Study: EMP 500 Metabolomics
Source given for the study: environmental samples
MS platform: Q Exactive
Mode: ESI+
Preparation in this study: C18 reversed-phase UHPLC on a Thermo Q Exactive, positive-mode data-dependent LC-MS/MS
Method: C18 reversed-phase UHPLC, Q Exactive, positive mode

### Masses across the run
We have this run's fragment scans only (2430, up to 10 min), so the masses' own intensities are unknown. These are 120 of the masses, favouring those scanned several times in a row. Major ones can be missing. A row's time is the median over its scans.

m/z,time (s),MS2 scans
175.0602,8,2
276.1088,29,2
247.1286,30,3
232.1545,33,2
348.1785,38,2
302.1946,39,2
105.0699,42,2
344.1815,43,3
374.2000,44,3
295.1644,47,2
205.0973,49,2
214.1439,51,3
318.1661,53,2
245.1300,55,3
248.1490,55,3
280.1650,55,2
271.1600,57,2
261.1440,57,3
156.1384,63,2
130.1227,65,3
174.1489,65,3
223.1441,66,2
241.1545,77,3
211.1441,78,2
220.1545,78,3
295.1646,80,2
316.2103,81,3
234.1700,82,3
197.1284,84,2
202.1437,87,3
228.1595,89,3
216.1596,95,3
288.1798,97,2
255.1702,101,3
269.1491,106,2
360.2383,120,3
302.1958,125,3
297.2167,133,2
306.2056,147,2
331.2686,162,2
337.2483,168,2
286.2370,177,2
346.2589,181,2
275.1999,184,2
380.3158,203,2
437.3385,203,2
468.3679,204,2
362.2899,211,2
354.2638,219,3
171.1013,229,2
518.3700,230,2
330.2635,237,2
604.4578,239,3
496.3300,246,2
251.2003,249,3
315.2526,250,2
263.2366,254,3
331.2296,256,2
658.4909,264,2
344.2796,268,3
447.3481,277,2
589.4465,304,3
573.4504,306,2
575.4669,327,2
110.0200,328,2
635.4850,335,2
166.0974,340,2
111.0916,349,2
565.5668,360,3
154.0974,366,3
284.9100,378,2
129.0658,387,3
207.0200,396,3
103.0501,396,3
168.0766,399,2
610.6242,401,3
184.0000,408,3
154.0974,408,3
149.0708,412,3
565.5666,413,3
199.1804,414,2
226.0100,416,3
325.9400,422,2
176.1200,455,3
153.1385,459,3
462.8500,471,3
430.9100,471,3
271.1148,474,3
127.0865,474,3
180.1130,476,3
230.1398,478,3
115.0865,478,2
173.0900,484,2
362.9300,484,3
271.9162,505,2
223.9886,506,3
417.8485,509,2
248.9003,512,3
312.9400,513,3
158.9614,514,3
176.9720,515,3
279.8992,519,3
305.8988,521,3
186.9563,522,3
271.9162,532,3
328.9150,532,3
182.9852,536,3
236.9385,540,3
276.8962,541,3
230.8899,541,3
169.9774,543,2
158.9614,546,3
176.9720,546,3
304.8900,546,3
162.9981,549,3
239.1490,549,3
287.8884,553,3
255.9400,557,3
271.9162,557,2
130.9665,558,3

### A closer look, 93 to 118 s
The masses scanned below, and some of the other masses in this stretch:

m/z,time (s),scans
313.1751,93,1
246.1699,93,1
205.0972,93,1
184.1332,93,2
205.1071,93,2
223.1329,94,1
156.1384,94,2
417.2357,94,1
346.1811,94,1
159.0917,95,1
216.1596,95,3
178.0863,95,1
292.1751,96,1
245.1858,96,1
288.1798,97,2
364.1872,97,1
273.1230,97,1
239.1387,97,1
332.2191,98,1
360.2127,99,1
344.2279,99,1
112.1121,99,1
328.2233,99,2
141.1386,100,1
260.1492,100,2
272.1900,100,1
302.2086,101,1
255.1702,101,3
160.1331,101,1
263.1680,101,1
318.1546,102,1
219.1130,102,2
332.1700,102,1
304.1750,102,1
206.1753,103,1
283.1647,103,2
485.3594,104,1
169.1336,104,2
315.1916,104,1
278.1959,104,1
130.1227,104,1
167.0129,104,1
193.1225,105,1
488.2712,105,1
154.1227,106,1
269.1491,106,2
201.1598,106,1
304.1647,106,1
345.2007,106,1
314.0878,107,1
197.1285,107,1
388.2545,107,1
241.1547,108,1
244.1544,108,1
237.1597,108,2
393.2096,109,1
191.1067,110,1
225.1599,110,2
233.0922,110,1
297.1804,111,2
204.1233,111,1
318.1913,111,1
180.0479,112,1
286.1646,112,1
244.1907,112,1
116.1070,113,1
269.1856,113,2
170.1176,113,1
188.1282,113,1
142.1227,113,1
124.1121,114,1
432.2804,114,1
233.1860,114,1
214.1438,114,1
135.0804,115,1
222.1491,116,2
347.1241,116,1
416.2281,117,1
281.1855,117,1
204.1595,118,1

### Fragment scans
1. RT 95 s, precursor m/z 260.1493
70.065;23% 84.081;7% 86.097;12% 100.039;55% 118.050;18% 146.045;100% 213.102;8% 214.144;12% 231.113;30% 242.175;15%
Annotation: C12H22NO5+; most likely C12H21NO5 as [M+H]+. No structure assigned. Class: Carboxylic acids and derivatives.
Peak formulas, by exact mass:
m/z 70.065 C4H8N+
m/z 84.081 C5H10N+
m/z 86.097 C5H12N+
m/z 100.039 C4H6NO2+
m/z 118.050 C4H8NO3+
m/z 146.045 C5H8NO4+
m/z 214.144 C11H20NO3+

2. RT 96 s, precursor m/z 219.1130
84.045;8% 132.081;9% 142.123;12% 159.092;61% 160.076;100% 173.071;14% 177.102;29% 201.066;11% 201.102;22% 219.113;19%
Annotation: C12H15N2O2+; most likely C12H14N2O2 as [M+H]+. No structure assigned. Class: Indoles and derivatives.
Peak formulas, by exact mass:
m/z 84.045 C4H6NO+
m/z 132.081 C9H10N+
m/z 159.092 C10H11N2+
m/z 160.076 C10H10NO+
m/z 173.071 C10H9N2O+
m/z 177.102 C10H13N2O+
m/z 201.102 C12H13N2O+
m/z 219.113 precursor
Candidates for C12H14N2O2 [M+H]+, with the chance of each:
N-Acetylserotonin, CC(=O)NCCc1c[nH]c2ccc(O)cc12: 11%
3a-acetoxyl-1,2,3,3a,8,8a-hexahydropyrrolo-[2,3-b]indol, CC(=O)OC12CCNC1Nc1ccccc12: 3%
something else: 86%

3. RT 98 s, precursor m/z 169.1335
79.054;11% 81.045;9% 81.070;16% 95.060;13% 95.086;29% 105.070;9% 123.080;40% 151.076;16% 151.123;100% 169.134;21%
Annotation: Composition C9H17N2O+; not identified further.
Peak formulas, by exact mass:
m/z 79.054 C6H7+
m/z 81.045 C4H5N2+
m/z 81.070 C6H9+
m/z 95.060 C5H7N2+
m/z 95.086 C7H11+
m/z 105.070 C8H9+
m/z 123.080 C8H11O+
m/z 151.123 C9H15N2+
m/z 169.134 precursor

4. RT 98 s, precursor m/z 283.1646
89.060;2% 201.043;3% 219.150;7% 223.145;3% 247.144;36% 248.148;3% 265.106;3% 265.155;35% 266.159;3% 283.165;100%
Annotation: C14H23N2O4+; most likely C14H22N2O4 as [M+H]+. No structure assigned.
Peak formulas, by exact mass:
m/z 219.150 C13H19N2O+
m/z 223.145 C12H19N2O2+
m/z 247.144 C14H19N2O2+
m/z 265.155 C14H21N2O3+
m/z 283.165 precursor

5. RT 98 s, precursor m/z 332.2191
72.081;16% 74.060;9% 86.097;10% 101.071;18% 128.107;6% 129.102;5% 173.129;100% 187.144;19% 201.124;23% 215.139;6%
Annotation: C15H30N3O5+; most likely C15H29N3O5 as [M+H]+. No structure assigned.
Peak formulas, by exact mass:
m/z 72.081 C4H10N+
m/z 74.060 C3H8NO+
m/z 86.097 C5H12N+
m/z 101.071 C4H9N2O+
m/z 128.107 C7H14NO+
m/z 129.102 C6H13N2O+
m/z 173.129 C8H17N2O2+
m/z 187.144 C9H19N2O2+
m/z 201.124 C9H17N2O3+
m/z 215.139 C10H19N2O3+
Candidates for C15H29N3O5 [M+H]+, with the chance of each:
Thr-Val-Leu, CC(C)CC(NC(=O)C(NC(=O)C(N)C(C)O)C(C)C)C(=O)O: 20%
Thr-Val-Ile, CCC(C)C(NC(=O)C(NC(=O)C(N)C(C)O)C(C)C)C(=O)O: 14%
something else: 66%

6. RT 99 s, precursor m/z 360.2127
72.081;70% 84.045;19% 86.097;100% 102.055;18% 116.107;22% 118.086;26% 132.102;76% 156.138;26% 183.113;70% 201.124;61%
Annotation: Tentatively Glu-Val-Leu, CC(C)CC(NC(=O)C(NC(=O)C(N)CCC(=O)O)C(C)C)C(=O)O or a related isomer (C16H29N3O6, [M+H]+). Class: Polypeptides.
Peak formulas, by exact mass:
m/z 72.081 C4H10N+
m/z 84.045 C4H6NO+
m/z 86.097 C5H12N+
m/z 102.055 C4H8NO2+
m/z 116.107 C6H14NO+
m/z 118.086 C5H12NO2+
m/z 132.102 C6H14NO2+
m/z 156.138 C9H18NO+
m/z 183.113 C9H15N2O2+
m/z 201.124 C9H17N2O3+

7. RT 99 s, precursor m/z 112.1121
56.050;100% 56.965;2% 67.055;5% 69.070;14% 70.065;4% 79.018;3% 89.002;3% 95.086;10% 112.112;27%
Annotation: Composition C7H14N+; not identified further.
Peak formulas, by exact mass:
m/z 56.050 C3H6N+
m/z 67.055 C5H7+
m/z 69.070 C5H9+
m/z 70.065 C4H8N+
m/z 95.086 C7H11+
m/z 112.112 precursor

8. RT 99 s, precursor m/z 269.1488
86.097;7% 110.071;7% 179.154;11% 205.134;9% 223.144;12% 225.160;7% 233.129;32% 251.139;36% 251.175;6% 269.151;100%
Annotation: C13H21N2O4+; most likely C13H20N2O4 as [M+H]+. No structure assigned.
Peak formulas, by exact mass:
m/z 86.097 C5H12N+
m/z 179.154 C11H19N2+
m/z 205.134 C12H17N2O+
m/z 223.144 C12H19N2O2+
m/z 225.160 C12H21N2O2+
m/z 233.129 C13H17N2O2+
m/z 251.139 C13H19N2O3+
m/z 269.151 precursor

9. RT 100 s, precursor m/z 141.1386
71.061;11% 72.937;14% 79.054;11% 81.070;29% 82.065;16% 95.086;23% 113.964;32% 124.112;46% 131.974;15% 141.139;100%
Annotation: Composition C8H17N2+; not identified further.
Peak formulas, by exact mass:
m/z 71.061 C3H7N2+
m/z 81.070 C6H9+
m/z 82.065 C5H8N+
m/z 95.086 C7H11+
m/z 124.112 C8H14N+
m/z 141.139 precursor

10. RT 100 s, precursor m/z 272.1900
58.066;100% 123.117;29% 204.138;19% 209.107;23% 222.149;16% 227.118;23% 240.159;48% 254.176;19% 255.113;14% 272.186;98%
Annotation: Low-mass fragments fit 123.117 C9H15+, 58.066 C3H8N+. No formula scored well. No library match.

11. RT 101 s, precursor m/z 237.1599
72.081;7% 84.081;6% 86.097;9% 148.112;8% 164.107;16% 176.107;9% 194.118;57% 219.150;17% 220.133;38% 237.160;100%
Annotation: Composition C13H21N2O2+; not identified further.
Peak formulas, by exact mass:
m/z 72.081 C4H10N+
m/z 84.081 C5H10N+
m/z 86.097 C5H12N+
m/z 148.112 C10H14N+
m/z 164.107 C10H14NO+
m/z 176.107 C11H14NO+
m/z 194.118 C11H16NO2+
m/z 219.150 C13H19N2O+
m/z 220.133 C13H18NO2+
m/z 237.160 precursor

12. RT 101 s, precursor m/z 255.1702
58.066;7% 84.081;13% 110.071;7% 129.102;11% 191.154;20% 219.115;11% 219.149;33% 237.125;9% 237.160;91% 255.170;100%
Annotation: C13H23N2O3+; most likely C13H22N2O3 as [M+H]+. No structure assigned.
Peak formulas, by exact mass:
m/z 84.081 C5H10N+
m/z 129.102 C6H13N2O+
m/z 191.154 C12H19N2+
m/z 219.149 C13H19N2O+
m/z 237.160 C13H21N2O2+
m/z 255.170 precursor

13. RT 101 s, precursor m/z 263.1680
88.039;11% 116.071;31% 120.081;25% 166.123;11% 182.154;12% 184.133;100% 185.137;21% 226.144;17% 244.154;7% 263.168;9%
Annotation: No formula scored well. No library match.

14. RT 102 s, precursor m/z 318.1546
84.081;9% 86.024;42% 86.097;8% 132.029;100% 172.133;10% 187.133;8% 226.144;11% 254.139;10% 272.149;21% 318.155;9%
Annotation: C14H24NO7+; most likely C14H23NO7 as [M+H]+. No structure assigned. Class: Carboxylic acids and derivatives.
Peak formulas, by exact mass:
m/z 84.081 C5H10N+
m/z 86.024 C3H4NO2+
m/z 86.097 C5H12N+
m/z 132.029 C4H6NO4+
m/z 172.133 C9H18NO2+
m/z 187.133 C10H19O3+
m/z 226.144 C12H20NO3+
m/z 254.139 C13H20NO4+
m/z 272.149 C13H22NO5+
m/z 318.155 precursor

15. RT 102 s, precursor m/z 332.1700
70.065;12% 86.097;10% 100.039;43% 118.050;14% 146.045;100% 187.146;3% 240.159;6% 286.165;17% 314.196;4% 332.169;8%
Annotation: C15H26NO7+; most likely C15H25NO7 as [M+H]+. No structure assigned. Class: Carboxylic acids and derivatives.
Peak formulas, by exact mass:
m/z 70.065 C4H8N+
m/z 86.097 C5H12N+
m/z 100.039 C4H6NO2+
m/z 118.050 C4H8NO3+
m/z 146.045 C5H8NO4+
m/z 240.159 C13H22NO3+
m/z 286.165 C14H24NO5+
m/z 332.169 precursor

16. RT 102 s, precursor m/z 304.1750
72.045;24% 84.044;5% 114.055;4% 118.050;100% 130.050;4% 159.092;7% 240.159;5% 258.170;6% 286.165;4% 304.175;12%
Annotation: Tentative composition C14H26NO6+.
Peak formulas, by exact mass:
m/z 72.045 C3H6NO+
m/z 84.044 C4H6NO+
m/z 114.055 C5H8NO2+
m/z 118.050 C4H8NO3+
m/z 130.050 C5H8NO3+
m/z 240.159 C13H22NO3+
m/z 258.170 C13H24NO4+
m/z 286.165 C14H24NO5+
m/z 304.175 precursor
Candidates for C14H25NO6 [M+H]+, with the chance of each:
CC(C)(C)OC(=O)CN(CC(=O)O)CC(=O)OC(C)(C)C: 22%
something else: 78%

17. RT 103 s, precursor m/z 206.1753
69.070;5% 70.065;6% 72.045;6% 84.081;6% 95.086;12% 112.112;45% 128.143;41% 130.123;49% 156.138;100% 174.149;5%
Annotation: C10H24NO3+; most likely C10H23NO3 as [M+H]+. No structure assigned.
Peak formulas, by exact mass:
m/z 69.070 C5H9+
m/z 70.065 C4H8N+
m/z 72.045 C3H6NO+
m/z 84.081 C5H10N+
m/z 95.086 C7H11+
m/z 112.112 C7H14N+
m/z 128.143 C8H18N+
m/z 130.123 C7H16NO+
m/z 156.138 C9H18NO+
m/z 174.149 C9H20NO2+

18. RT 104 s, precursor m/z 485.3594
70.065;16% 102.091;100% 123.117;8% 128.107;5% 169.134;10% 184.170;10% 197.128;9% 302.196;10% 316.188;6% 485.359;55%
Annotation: Tentatively CC1(C)CC(OC(=O)CCC(=O)OC2CC(C)(C)N(CCO)C(C)(C)C2)CC(C)(C)N1CCO (C26H48N2O6, [M+H]+).
Peak formulas, by exact mass:
m/z 70.065 C4H8N+
m/z 102.091 C5H12NO+
m/z 123.117 C9H15+
m/z 128.107 C7H14NO+
m/z 169.134 C9H17N2O+
m/z 184.170 C11H22NO+
m/z 197.128 C10H17N2O2+
m/z 302.196 C15H28NO5+
m/z 485.359 precursor
Candidates for C26H48N2O6 [M+H]+, with the chance of each:
CC1(C)CC(OC(=O)CCC(=O)OC2CC(C)(C)N(CCO)C(C)(C)C2)CC(C)(C)N1CCO: 70%
CCON1C(C)(C)CC(OC(=O)CCC(=O)OC2CC(C)(C)N(OCC)C(C)(C)C2)CC1(C)C: 4%
something else: 26%

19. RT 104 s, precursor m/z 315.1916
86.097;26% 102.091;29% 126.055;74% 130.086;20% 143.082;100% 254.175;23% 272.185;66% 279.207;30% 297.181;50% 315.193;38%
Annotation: Tentative composition C15H27N2O5+.
Peak formulas, by exact mass:
m/z 86.097 C5H12N+
m/z 102.091 C5H12NO+
m/z 126.055 C6H8NO2+
m/z 130.086 C6H12NO2+
m/z 143.082 C6H11N2O2+
m/z 254.175 C14H24NO3+
m/z 272.185 C14H26NO4+
m/z 297.181 C15H25N2O4+
m/z 315.193 precursor

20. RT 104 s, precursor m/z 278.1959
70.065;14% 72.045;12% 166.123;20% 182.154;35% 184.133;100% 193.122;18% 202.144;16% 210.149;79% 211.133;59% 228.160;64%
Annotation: C13H28NO5+; most likely C13H27NO5 as [M+H]+. No structure assigned.
Peak formulas, by exact mass:
m/z 70.065 C4H8N+
m/z 72.045 C3H6NO+
m/z 166.123 C10H16NO+
m/z 182.154 C11H20NO+
m/z 184.133 C10H18NO2+
m/z 193.122 C12H17O2+
m/z 202.144 C10H20NO3+
m/z 210.149 C12H20NO2+
m/z 211.133 C12H19O3+
m/z 228.160 C12H22NO3+

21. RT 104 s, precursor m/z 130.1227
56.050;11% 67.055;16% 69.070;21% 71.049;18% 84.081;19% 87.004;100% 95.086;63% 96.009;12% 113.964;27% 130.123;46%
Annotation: C7H16NO+; most likely C7H15NO as [M+H]+. No structure assigned.
Peak formulas, by exact mass:
m/z 56.050 C3H6N+
m/z 67.055 C5H7+
m/z 69.070 C5H9+
m/z 71.049 C4H7O+
m/z 84.081 C5H10N+
m/z 95.086 C7H11+
m/z 130.123 precursor

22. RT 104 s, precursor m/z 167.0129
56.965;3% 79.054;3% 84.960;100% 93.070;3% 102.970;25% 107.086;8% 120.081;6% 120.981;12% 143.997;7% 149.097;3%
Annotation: Reads as inorganic or metal-containing ion.

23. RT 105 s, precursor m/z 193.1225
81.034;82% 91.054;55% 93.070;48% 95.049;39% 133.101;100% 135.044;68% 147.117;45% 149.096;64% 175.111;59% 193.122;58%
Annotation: Losses from the precursor: H2O to 175.111, CH2O2 to 147.117, C2H4O2 to 133.101. Low-mass fragments fit 149.096 C10H13O+, 147.117 C11H15+, 133.101 C10H13+, 93.070 C7H9+, 91.054 C7H7+, 81.034 C5H5O+. No formula scored well. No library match.

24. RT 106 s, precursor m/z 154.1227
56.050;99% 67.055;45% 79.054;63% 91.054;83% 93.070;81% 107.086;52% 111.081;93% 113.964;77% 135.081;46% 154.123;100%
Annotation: C9H16NO+; most likely C9H15NO as [M+H]+. No structure assigned.
Peak formulas, by exact mass:
m/z 56.050 C3H6N+
m/z 67.055 C5H7+
m/z 79.054 C6H7+
m/z 91.054 C7H7+
m/z 93.070 C7H9+
m/z 107.086 C8H11+
m/z 111.081 C7H11O+
m/z 154.123 precursor
Candidates for C9H17NO2 [M+H-H2O]+, with the chance of each:
gabapentin, NCC1(CC(=O)O)CCCCC1: 14%
something else: 86%

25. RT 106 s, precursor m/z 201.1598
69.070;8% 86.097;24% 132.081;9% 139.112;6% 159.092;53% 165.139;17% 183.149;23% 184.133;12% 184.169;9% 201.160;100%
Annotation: Tentative composition C10H21N2O2+.
Peak formulas, by exact mass:
m/z 69.070 C5H9+
m/z 86.097 C5H12N+
m/z 139.112 C9H15O+
m/z 165.139 C10H17N2+
m/z 183.149 C10H19N2O+
m/z 184.133 C10H18NO2+
m/z 201.160 precursor

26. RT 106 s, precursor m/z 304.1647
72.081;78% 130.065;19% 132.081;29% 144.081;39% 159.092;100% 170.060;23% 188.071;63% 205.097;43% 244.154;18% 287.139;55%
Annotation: Likely Val-trp, CC(C)C(N)C(=O)NC(Cc1c[nH]c2ccccc12)C(=O)O or a close isomer (C16H21N3O3, [M+H]+). Class: Carboxylic acids and derivatives.
Peak formulas, by exact mass:
m/z 72.081 C4H10N+
m/z 130.065 C9H8N+
m/z 132.081 C9H10N+
m/z 144.081 C10H10N+
m/z 159.092 C10H11N2+
m/z 170.060 C11H8NO+
m/z 188.071 C11H10NO2+
m/z 205.097 C11H13N2O2+
m/z 287.139 C16H19N2O3+

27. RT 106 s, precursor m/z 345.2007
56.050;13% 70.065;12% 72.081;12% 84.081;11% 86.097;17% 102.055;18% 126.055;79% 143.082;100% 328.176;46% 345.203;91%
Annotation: C16H29N2O6+; most likely C16H28N2O6 as [M+H]+. No structure assigned.
Peak formulas, by exact mass:
m/z 56.050 C3H6N+
m/z 70.065 C4H8N+
m/z 72.081 C4H10N+
m/z 84.081 C5H10N+
m/z 86.097 C5H12N+
m/z 102.055 C4H8NO2+
m/z 126.055 C6H8NO2+
m/z 143.082 C6H11N2O2+
m/z 328.176 C16H26NO6+
m/z 345.203 precursor

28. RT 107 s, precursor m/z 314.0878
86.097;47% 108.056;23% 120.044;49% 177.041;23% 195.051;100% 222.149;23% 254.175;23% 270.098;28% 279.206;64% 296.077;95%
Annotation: C14H12N5O4+; most likely C14H11N5O4 as [M+H]+. No structure assigned.
Peak formulas, by exact mass:
m/z 108.056 C5H6N3+
m/z 120.044 C7H6NO+
m/z 177.041 C7H5N4O2+
m/z 195.051 C7H7N4O3+
m/z 270.098 C13H12N5O2+
m/z 296.077 C14H10N5O3+

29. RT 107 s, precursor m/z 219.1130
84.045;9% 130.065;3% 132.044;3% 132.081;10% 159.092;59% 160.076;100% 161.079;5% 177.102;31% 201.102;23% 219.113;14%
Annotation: C12H15N2O2+; most likely C12H14N2O2 as [M+H]+. No structure assigned. Class: Indoles and derivatives.
Peak formulas, by exact mass:
m/z 84.045 C4H6NO+
m/z 132.081 C9H10N+
m/z 159.092 C10H11N2+
m/z 160.076 C10H10NO+
m/z 177.102 C10H13N2O+
m/z 201.102 C12H13N2O+
m/z 219.113 precursor
Candidates for C12H14N2O2 [M+H]+, with the chance of each:
N-Acetylserotonin, CC(=O)NCCc1c[nH]c2ccc(O)cc12: 11%
3a-acetoxyl-1,2,3,3a,8,8a-hexahydropyrrolo-[2,3-b]indol, CC(=O)OC12CCNC1Nc1ccccc12: 3%
something else: 86%

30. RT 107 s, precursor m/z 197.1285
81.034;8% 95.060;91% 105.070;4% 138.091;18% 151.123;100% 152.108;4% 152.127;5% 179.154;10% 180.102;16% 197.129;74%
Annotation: Composition C10H17N2O2+; not identified further.
Peak formulas, by exact mass:
m/z 81.034 C5H5O+
m/z 95.060 C5H7N2+
m/z 138.091 C8H12NO+
m/z 151.123 C9H15N2+
m/z 152.108 C9H14NO+
m/z 180.102 C10H14NO2+
m/z 197.129 precursor

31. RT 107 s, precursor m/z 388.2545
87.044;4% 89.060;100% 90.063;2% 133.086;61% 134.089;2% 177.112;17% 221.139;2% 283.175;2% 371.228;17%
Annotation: Octaethylene glycol, OCCOCCOCCOCCOCCOCCOCCOCCO; C16H34O9, [M+NH4]+. No standard was run. Class: Organooxygen compounds.
Peak formulas, by exact mass:
m/z 89.060 C4H9O2+
m/z 133.086 C6H13O3+
m/z 177.112 C8H17O4+
m/z 371.228 C16H35O9+
Candidates for C16H34O9 [M+NH4]+, with the chance of each:
Octaethylene glycol, OCCOCCOCCOCCOCCOCCOCCOCCO: 90%
something else: 10%

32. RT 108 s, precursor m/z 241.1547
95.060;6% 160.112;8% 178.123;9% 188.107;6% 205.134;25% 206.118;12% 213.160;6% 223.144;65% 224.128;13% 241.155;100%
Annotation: C12H21N2O3+; most likely C12H20N2O3 as [M+H]+. No structure assigned.
Peak formulas, by exact mass:
m/z 95.060 C5H7N2+
m/z 160.112 C11H14N+
m/z 178.123 C11H16NO+
m/z 188.107 C12H14NO+
m/z 205.134 C12H17N2O+
m/z 206.118 C12H16NO2+
m/z 213.160 C11H21N2O2+
m/z 223.144 C12H19N2O2+
m/z 224.128 C12H18NO3+
m/z 241.155 precursor

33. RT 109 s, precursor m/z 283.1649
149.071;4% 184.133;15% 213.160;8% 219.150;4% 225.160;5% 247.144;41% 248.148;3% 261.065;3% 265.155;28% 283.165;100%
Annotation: C14H23N2O4+; most likely C14H22N2O4 as [M+H]+. No structure assigned.
Peak formulas, by exact mass:
m/z 149.071 C8H9N2O+
m/z 184.133 C10H18NO2+
m/z 213.160 C11H21N2O2+
m/z 219.150 C13H19N2O+
m/z 225.160 C12H21N2O2+
m/z 247.144 C14H19N2O2+
m/z 265.155 C14H21N2O3+
m/z 283.165 precursor

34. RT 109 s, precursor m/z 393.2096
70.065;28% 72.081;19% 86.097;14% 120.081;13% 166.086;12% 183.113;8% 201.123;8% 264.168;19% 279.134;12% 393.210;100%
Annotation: Comes out with scan 31, and together they fit one molecule, C16H34O9, as [M+NH4]+ there and [M+Na]+ here. Without that clue: Losses from the precursor: C5H7NO3 to 264.168. Low-mass fragments fit 120.081 C8H10N+, 86.097 C5H12N+, 72.081 C4H10N+, 70.065 C4H8N+. No formula scored well. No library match.

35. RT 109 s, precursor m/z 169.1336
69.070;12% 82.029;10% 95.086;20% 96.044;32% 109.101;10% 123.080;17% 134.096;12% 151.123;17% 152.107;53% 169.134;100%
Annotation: Composition C9H17N2O+; not identified further.
Peak formulas, by exact mass:
m/z 69.070 C5H9+
m/z 82.029 C4H4NO+
m/z 95.086 C7H11+
m/z 96.044 C5H6NO+
m/z 109.101 C8H13+
m/z 123.080 C8H11O+
m/z 134.096 C9H12N+
m/z 151.123 C9H15N2+
m/z 152.107 C9H14NO+
m/z 169.134 precursor

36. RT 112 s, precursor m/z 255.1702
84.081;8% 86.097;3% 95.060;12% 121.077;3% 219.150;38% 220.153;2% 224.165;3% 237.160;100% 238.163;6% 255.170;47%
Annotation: Composition C13H23N2O3+; not identified further.
Peak formulas, by exact mass:
m/z 84.081 C5H10N+
m/z 95.060 C5H7N2+
m/z 219.150 C13H19N2O+
m/z 237.160 C13H21N2O2+
m/z 255.170 precursor

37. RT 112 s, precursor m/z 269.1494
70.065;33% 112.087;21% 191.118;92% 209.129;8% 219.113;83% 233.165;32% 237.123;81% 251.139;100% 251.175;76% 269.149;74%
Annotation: C13H21N2O4+; most likely C13H20N2O4 as [M+H]+. No structure assigned.
Peak formulas, by exact mass:
m/z 70.065 C4H8N+
m/z 191.118 C11H15N2O+
m/z 209.129 C11H17N2O2+
m/z 219.113 C12H15N2O2+
m/z 237.123 C12H17N2O3+
m/z 251.139 C13H19N2O3+
m/z 269.149 precursor

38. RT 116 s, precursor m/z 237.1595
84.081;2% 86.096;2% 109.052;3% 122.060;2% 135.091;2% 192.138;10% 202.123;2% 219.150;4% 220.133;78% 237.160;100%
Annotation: Composition C13H21N2O2+; not identified further.
Peak formulas, by exact mass:
m/z 192.138 C12H18NO+
m/z 219.150 C13H19N2O+
m/z 220.133 C13H18NO2+
m/z 237.160 precursor

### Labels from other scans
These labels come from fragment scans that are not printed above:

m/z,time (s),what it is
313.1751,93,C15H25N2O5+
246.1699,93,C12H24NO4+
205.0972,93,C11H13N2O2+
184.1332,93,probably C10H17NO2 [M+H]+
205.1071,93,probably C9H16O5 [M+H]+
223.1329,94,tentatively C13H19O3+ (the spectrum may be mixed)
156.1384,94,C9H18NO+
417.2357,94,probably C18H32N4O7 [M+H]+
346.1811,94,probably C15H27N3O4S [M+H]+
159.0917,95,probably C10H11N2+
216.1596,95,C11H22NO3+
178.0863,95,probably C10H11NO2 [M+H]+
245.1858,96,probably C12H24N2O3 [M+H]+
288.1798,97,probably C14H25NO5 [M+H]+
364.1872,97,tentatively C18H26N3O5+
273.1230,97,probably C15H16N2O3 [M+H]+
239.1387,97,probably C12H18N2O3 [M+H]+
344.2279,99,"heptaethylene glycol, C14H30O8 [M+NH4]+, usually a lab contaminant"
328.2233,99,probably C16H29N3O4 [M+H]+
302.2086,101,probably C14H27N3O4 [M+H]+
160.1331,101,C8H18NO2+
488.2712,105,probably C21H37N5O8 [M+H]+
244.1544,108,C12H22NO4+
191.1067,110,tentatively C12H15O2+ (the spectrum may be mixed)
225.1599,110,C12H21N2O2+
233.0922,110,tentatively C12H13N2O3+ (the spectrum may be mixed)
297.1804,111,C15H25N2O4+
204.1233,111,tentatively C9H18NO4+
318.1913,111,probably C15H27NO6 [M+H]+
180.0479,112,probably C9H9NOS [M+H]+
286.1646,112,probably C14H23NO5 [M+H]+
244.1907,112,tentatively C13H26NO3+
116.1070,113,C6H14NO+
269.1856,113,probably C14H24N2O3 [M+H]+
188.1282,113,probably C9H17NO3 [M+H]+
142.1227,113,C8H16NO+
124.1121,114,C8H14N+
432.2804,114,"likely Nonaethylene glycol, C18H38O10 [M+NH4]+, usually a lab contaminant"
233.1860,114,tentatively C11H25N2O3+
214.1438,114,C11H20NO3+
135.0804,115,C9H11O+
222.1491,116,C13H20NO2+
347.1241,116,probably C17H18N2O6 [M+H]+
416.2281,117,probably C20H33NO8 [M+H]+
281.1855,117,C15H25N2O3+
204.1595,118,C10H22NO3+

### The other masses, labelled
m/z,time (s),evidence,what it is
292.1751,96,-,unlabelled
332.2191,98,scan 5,probably C15H29N3O5 [M+H]+
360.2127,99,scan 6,"tentatively Glu-Val-Leu or an isomer, C16H29N3O6 [M+H]+"
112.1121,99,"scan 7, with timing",probably [M+H-H2O]+ of the molecule that gives 130.1227 (C7H15NO)
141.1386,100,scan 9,C8H17N2+
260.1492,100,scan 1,probably C12H21NO5 [M+H]+
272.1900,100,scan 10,unlabelled
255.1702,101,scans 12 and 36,probably C13H22N2O3 [M+H]+
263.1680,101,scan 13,unlabelled
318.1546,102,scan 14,probably C14H23NO7 [M+H]+
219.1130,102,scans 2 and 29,probably C12H14N2O2 [M+H]+
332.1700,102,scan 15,probably C15H25NO7 [M+H]+
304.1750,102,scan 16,tentatively C14H26NO6+
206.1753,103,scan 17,probably C10H23NO3 [M+H]+
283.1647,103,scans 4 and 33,probably C14H22N2O4 [M+H]+
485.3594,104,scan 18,"tentatively CC1(C)CC(OC(=O)CCC(=O)OC2CC(C)(C)N(CCO)C(C)(C)C2)CC(C)(C)N1CCO, C26H48N2O6 [M+H]+, usually a lab contaminant"
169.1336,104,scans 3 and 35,C9H17N2O+
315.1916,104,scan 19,tentatively C15H27N2O5+
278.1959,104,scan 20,probably C13H27NO5 [M+H]+
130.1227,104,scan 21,probably C7H15NO [M+H]+
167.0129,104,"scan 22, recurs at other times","probably an inorganic or metal-containing ion (perhaps background, or a peak's tail)"
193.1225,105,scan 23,unlabelled
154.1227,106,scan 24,probably C9H15NO [M+H]+
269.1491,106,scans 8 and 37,probably C13H20N2O4 [M+H]+
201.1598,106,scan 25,tentatively C10H21N2O2+
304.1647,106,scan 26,"likely Val-trp or an isomer, C16H21N3O3 [M+H]+"
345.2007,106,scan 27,probably C16H28N2O6 [M+H]+
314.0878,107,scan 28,probably C14H11N5O4 [M+H]+
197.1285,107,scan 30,C10H17N2O2+
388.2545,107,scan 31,"Octaethylene glycol, C16H34O9 [M+NH4]+, usually a lab contaminant"
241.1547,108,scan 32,probably C12H20N2O3 [M+H]+
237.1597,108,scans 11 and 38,C13H21N2O2+
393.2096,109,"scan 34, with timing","probably [M+Na]+ of the molecule that gives 388.2545 (Octaethylene glycol), usually a lab contaminant"
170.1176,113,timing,probably [M+H-H2O]+ of the molecule that gives 188.1282 (C9H17NO3)

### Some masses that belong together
- At 104 s, 2 masses probably come from one molecule, C7H15NO: 130.1227 [M+H]+ and 112.1121 [M+H-H2O]+.
- At 107 s, 2 masses probably come from one molecule, Octaethylene glycol (C16H34O9), usually a lab contaminant: 388.2545 [M+NH4]+ and 393.2096 [M+Na]+.
- At 113 s, 2 masses probably come from one molecule, C9H17NO3: 188.1282 [M+H]+ and 170.1176 [M+H-H2O]+.